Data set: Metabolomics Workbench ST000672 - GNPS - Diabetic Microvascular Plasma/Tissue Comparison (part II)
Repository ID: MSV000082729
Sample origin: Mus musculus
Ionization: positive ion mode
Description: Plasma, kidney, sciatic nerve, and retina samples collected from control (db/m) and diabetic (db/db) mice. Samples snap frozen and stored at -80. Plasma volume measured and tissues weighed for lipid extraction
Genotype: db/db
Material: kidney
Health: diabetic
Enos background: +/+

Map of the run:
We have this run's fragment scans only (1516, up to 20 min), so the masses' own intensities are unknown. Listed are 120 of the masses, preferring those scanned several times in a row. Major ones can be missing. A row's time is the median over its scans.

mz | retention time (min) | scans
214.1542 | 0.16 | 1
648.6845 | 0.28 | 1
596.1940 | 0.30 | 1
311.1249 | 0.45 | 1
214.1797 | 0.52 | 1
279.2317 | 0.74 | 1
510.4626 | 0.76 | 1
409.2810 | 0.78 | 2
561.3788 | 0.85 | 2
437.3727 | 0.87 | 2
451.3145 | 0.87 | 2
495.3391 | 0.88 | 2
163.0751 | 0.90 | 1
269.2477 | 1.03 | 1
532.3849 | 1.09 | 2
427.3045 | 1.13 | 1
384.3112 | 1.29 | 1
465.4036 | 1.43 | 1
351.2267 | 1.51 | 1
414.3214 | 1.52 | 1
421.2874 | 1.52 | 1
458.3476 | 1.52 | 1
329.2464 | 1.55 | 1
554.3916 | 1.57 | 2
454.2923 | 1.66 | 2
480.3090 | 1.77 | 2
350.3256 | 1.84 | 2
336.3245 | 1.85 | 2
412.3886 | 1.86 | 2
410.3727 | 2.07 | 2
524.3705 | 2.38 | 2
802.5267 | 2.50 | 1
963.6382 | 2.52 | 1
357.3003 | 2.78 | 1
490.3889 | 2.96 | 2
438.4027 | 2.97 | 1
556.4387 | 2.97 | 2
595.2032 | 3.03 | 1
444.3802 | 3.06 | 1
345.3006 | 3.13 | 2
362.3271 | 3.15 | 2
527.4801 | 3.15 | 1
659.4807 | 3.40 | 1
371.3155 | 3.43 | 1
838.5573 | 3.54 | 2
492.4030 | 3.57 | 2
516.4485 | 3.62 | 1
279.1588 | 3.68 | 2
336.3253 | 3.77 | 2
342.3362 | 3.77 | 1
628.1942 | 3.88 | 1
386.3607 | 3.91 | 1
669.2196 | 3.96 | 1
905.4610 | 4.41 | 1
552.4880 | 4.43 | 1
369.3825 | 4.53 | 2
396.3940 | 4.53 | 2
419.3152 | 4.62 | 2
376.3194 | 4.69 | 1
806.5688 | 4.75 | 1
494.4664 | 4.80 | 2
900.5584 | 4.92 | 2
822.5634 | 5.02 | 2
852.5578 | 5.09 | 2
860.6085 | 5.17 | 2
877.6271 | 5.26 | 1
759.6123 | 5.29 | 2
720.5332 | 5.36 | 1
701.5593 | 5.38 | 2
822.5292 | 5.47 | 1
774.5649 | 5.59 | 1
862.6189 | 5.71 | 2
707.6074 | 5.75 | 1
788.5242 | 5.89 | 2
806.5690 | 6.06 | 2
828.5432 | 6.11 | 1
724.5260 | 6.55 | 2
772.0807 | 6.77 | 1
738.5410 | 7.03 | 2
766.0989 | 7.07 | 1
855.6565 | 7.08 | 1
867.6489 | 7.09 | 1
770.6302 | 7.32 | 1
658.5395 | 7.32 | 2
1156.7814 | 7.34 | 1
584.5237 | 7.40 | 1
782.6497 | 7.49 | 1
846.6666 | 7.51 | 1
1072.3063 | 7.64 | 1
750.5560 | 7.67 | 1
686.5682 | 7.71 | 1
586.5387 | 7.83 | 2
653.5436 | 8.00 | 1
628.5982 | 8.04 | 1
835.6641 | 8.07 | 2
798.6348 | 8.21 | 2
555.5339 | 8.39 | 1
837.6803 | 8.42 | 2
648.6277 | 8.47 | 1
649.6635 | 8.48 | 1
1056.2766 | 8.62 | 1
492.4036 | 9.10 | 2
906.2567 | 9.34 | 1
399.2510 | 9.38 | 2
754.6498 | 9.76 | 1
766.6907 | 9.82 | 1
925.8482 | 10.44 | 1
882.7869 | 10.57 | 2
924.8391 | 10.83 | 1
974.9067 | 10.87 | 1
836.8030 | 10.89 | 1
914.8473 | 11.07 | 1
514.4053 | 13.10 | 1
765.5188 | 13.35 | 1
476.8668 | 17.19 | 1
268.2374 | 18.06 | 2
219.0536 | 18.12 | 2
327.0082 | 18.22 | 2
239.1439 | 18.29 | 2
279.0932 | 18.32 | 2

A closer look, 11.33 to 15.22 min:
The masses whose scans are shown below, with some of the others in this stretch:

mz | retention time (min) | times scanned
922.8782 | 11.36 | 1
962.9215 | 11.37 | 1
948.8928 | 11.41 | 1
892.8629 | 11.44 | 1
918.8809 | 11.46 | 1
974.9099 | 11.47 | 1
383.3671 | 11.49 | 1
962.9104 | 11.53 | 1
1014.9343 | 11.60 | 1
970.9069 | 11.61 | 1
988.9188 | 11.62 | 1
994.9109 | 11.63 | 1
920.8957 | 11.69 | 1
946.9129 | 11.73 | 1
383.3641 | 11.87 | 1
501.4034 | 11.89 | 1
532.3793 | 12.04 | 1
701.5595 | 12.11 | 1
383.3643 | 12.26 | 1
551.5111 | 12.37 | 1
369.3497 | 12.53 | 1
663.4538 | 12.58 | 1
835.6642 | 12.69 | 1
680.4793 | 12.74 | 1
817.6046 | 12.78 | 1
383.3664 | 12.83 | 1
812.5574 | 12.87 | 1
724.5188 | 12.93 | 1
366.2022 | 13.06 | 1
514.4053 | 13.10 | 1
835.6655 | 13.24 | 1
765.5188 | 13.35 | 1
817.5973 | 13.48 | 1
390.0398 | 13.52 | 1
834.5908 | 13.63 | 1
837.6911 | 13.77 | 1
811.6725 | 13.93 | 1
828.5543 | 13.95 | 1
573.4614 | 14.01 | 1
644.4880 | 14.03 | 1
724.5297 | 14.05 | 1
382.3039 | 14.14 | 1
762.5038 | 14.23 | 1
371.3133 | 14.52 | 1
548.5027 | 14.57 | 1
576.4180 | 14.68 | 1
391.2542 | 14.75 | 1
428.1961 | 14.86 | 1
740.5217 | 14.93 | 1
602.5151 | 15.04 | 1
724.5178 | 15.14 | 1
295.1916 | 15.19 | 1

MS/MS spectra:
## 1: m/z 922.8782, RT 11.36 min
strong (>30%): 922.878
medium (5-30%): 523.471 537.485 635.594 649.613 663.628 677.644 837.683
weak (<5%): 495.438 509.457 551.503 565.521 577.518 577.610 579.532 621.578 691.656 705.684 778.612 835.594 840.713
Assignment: Peaks explained: 677.644 C44H85O4+, 663.628 C43H83O4+, 649.613 C42H81O4+, 551.503 C35H67O4+, 523.471 C33H63O4+, 509.457 C32H61O4+. [M+NH4]+ of TG 55:0, C58H112O6 (rule-based lipid annotation).

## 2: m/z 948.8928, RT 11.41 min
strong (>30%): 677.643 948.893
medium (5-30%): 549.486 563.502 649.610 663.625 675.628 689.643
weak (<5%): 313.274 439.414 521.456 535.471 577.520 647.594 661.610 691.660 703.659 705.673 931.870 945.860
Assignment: Fragments: 677.643 C44H85O4+, 675.628 C44H83O4+. triacylglycerol; TG 57:1; C60H114O6; [M+NH4]+.

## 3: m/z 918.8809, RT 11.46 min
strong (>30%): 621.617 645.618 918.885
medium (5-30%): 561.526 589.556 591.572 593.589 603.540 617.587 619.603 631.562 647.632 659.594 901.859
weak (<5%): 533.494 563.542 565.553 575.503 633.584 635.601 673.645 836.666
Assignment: Fragments: 645.618 C43H81O3+, 621.617 C41H81O3+. Best ion formula, uncertain: C59H116NO5+.

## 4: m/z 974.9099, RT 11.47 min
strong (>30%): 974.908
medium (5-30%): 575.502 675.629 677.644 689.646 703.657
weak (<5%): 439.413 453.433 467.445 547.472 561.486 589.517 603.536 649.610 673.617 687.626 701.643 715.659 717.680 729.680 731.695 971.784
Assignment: Assigned product ions: 703.657 C46H87O4+, 701.643 C46H85O4+, 689.646 C45H85O4+, 677.644 C44H85O4+, 675.629 C44H83O4+, 575.502 C37H67O4+. triacylglycerol; TG 59:2; C62H116O6; [M+NH4]+.

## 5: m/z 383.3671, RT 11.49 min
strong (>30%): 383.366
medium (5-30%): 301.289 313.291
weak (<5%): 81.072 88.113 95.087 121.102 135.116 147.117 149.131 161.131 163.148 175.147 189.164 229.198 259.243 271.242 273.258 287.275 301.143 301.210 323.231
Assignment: Low-mass fragments fit 147.117 C11H15+, 121.102 C9H13+, 88.113 C5H14N+.

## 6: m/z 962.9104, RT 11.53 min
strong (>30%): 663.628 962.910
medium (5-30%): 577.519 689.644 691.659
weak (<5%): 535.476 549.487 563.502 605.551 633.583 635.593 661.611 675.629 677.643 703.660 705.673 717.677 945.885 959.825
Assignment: Fragments: 691.659 C45H87O4+, 689.644 C45H85O4+, 663.628 C43H83O4+, 661.611 C43H81O4+, 577.519 C37H69O4+, 549.487 C35H65O4+. Lipid: TG 58:1 (C61H116O6, [M+NH4]+).

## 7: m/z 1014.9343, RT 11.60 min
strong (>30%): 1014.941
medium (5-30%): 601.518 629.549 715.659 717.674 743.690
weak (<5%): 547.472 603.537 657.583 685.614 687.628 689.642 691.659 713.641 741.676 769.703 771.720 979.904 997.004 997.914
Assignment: Best ion formula, uncertain: C65H124NO6+.

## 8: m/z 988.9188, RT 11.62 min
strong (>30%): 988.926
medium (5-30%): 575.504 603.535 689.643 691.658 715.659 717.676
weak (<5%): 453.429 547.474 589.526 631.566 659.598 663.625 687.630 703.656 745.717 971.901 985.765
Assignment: Fragments: 717.676 C47H89O4+, 691.658 C45H87O4+, 575.504 C37H67O4+. Best ion formula, uncertain: C63H122NO6+.

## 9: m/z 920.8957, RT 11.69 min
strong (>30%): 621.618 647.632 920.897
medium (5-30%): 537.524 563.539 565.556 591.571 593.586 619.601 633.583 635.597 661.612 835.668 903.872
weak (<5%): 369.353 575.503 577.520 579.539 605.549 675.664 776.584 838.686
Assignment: Assigned product ions: 647.632 C43H83O3+, 621.618 C41H81O3+, 619.601 C41H79O3+, 593.586 C39H77O3+, 591.571 C39H75O3+, 563.539 C37H71O3+. Best ion formula, uncertain: C59H118NO5+.

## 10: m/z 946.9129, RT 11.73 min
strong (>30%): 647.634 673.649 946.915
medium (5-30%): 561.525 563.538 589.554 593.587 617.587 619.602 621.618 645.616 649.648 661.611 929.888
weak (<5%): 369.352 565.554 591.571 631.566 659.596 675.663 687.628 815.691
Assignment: Best ion formula, uncertain: C61H120NO5+.

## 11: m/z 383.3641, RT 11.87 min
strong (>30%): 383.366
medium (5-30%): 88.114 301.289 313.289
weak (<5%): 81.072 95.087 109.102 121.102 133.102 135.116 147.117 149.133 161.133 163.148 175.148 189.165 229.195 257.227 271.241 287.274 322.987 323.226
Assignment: Fragment formulas: 313.289 C23H37+, 301.289 C22H37+, 287.274 C21H35+, 229.195 C17H25+, 189.165 C14H21+, 175.148 C13H19+. Ion formula C28H47+; adduct and structure open.

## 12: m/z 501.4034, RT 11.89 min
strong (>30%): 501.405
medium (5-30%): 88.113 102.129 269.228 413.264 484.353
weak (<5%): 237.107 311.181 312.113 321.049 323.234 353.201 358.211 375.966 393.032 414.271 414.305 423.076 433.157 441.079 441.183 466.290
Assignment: Low-mass fragments fit 88.113 C5H14N+.

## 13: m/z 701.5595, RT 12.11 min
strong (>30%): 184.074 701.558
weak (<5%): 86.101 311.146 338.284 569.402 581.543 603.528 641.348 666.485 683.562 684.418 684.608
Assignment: Level 3: SM 34:2;O2 | C39H77N2O6P | [M+H]+.

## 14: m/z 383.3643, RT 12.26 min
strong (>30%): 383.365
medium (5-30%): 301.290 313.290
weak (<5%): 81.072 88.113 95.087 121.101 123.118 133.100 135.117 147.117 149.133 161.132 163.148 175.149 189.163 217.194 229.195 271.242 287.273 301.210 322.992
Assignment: Low-mass fragments fit 163.148 C12H19+, 161.132 C12H17+, 149.133 C11H17+, 147.117 C11H15+, 95.087 C7H11+.

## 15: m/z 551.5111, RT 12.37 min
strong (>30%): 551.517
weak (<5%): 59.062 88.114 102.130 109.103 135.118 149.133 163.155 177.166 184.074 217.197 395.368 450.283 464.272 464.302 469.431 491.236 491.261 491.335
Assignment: Low-mass fragments fit 163.155 C6H19N4O+, 149.133 C11H17+, 135.118 C10H15+.

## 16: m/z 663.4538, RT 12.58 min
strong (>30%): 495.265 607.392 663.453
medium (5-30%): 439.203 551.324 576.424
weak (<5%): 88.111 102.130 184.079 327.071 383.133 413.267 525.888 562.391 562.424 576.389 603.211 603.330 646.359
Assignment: Neutral losses: C4H8 to 607.392. Best ion formula, uncertain: C42H64O4P+. The call may need more than this one scan.
Possible structures for C42H63O4P [M+H]+ (probability): Tris(2,4-di-tert-butylphenyl)phosphate, CC(C)(C)c1ccc(OP(=O)(Oc2ccc(C(C)(C)C)cc2C(C)(C)C)Oc2ccc(C(C)(C)C)cc2C(C)(C)C)c(C(C)(C)C)c1 (28%) | other (72%)

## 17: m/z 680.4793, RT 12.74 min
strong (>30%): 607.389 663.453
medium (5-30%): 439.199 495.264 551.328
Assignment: Neutral losses: NH3 to 663.453. Assigned ions: 663.453 C42H64O4P+, 607.389 C38H56O4P+, 551.328 C34H48O4P+. [M+NH4]+ of C42H63O4P; probably Tris(2,4-di-tert-butylphenyl)phosphate, CC(C)(C)c1ccc(OP(=O)(Oc2ccc(C(C)(C)C)cc2C(C)(C)C)Oc2ccc(C(C)(C)C)cc2C(C)(C)C)c(C(C)(C)C)c1 or a near isomer.
Possible structures for C42H63O4P [M+NH4]+ (probability): Tris(2,4-di-tert-butylphenyl)phosphate, CC(C)(C)c1ccc(OP(=O)(Oc2ccc(C(C)(C)C)cc2C(C)(C)C)Oc2ccc(C(C)(C)C)cc2C(C)(C)C)c(C(C)(C)C)c1 (36%) | other (64%)

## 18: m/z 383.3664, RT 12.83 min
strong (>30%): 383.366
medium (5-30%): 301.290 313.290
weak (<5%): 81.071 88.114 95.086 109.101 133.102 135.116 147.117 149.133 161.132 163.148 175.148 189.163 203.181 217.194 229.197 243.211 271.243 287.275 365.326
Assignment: Fragments: 313.290 C23H37+, 301.290 C22H37+, 287.275 C21H35+. Ion formula C28H47+; adduct and structure open.

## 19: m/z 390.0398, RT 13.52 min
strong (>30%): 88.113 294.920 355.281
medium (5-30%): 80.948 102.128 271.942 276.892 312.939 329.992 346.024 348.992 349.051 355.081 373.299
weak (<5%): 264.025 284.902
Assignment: Low-mass fragments fit 102.128 C6H16N+, 88.113 C5H14N+.

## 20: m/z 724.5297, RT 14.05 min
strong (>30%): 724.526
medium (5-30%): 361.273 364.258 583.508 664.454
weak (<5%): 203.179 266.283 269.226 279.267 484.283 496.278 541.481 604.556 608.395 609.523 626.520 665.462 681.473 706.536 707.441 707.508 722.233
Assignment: Assigned product ions: 583.508 C39H67O3+, 484.283 C25H43NO6P+, 361.273 C23H37O3+, 203.179 C15H23+. Tentatively the lipid PE O-36:5 (C41H74NO7P, [M+H]+).

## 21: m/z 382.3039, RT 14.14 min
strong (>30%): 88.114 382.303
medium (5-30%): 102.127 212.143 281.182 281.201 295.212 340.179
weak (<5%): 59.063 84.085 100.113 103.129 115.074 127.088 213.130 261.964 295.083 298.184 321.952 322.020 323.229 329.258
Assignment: Low-mass fragments fit 127.088 C6H11N2O+, 102.127 C6H16N+, 100.113 C6H14N+.

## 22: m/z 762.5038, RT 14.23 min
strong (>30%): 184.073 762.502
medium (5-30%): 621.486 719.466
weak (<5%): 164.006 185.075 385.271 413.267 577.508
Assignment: Neutral losses: C2H8NO4P to 621.486. Best ion formula, uncertain: C41H74NNaO8P+.

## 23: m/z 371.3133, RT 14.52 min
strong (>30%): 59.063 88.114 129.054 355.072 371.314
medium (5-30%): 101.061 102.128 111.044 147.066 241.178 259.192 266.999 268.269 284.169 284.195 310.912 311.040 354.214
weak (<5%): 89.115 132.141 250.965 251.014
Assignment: Low-mass fragments fit 102.128 C6H16N+, 101.061 C5H9O2+.

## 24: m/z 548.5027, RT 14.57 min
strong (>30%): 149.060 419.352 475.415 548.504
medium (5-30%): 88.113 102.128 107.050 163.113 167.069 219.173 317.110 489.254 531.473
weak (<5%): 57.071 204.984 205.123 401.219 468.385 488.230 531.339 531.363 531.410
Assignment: Fragments: 475.415 C31H55O3+, 419.352 C27H47O3+, 149.060 C9H9O2+. [M+NH4]+ of C35H62O3; probably Irganox 1076, CCCCCCCCCCCCCCCCCCOC(=O)CCc1cc(C(C)(C)C)c(O)c(C(C)(C)C)c1 or a near isomer.
Possible structures for C35H62O3 [M+NH4]+ (probability): Irganox 1076, CCCCCCCCCCCCCCCCCCOC(=O)CCc1cc(C(C)(C)C)c(O)c(C(C)(C)C)c1 (38%) | octadecyl 3-(2,3-ditert-butyl-4-hydroxyphenyl)propanoate, CCCCCCCCCCCCCCCCCCOC(=O)CCc1ccc(O)c(C(C)(C)C)c1C(C)(C)C (3%) | other (59%)

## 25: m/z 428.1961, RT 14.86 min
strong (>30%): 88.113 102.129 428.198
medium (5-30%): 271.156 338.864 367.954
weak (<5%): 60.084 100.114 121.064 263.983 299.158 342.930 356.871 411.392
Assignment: Low-mass fragments fit 102.129 C6H16N+, 88.113 C5H14N+. Candidate ion formulas, none certain: C26H26N3O3+, score 0.37.

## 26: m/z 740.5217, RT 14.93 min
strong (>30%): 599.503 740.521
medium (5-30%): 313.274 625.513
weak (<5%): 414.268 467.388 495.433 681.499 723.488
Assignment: Fragment formulas: 599.503 C39H67O4+, 313.274 C19H37O3+. Fragments are those of a phosphatidylethanolamine. Mass fits PE 36:4, C41H74NO8P, as [M+H]+.

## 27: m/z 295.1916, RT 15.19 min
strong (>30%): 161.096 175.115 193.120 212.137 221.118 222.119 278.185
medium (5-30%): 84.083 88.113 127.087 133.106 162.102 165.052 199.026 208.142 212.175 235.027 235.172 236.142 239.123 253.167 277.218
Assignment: Neutral losses: C2H4O2 to 235.172. Low-mass fragments fit 162.102 C9H12N3+, 88.113 C5H14N+.

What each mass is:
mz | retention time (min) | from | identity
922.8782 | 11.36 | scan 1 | TG 55:0, C58H112O6 [M+NH4]+
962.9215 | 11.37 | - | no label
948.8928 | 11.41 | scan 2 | TG 57:1, C60H114O6 [M+NH4]+
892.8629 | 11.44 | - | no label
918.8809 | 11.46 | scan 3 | tentatively C59H116NO5+
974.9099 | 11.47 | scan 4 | TG 59:2, C62H116O6 [M+NH4]+
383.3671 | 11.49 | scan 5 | no label
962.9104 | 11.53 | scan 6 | TG 58:1, C61H116O6 [M+NH4]+
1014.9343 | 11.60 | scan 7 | tentatively C65H124NO6+
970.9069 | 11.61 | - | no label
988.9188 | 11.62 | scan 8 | tentatively C63H122NO6+
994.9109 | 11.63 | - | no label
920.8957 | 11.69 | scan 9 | tentatively C59H118NO5+
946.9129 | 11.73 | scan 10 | tentatively C61H120NO5+
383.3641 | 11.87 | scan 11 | C28H47+
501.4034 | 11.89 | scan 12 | no label
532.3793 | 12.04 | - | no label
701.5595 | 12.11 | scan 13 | SM 34:2;O2, C39H77N2O6P [M+H]+
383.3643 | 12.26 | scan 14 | no label
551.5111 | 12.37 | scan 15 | no label
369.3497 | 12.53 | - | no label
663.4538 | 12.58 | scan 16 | tentatively C42H64O4P+
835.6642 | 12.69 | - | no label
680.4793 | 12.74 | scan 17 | likely Tris(2,4-di-tert-butylphenyl)phosphate or an isomer, C42H63O4P [M+NH4]+, usually a lab contaminant
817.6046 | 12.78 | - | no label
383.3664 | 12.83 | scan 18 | C28H47+
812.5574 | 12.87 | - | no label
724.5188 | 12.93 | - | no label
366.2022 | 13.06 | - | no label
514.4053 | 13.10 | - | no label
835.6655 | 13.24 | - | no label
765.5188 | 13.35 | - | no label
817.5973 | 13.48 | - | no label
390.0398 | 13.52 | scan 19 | no label
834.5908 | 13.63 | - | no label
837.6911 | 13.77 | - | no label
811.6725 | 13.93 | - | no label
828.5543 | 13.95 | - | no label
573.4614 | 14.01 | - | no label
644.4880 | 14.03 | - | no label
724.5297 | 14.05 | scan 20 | tentatively PE O-36:5, C41H74NO7P [M+H]+
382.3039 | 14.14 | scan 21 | no label
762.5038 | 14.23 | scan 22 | tentatively C41H74NNaO8P+
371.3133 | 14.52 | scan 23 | no label
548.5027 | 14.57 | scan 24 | likely Irganox 1076 or an isomer, C35H62O3 [M+NH4]+, usually a lab contaminant
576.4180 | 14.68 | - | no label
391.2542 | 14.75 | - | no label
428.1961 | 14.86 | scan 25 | no label
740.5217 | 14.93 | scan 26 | PE 36:4, C41H74NO8P [M+H]+
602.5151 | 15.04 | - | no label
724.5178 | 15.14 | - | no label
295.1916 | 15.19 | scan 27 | no label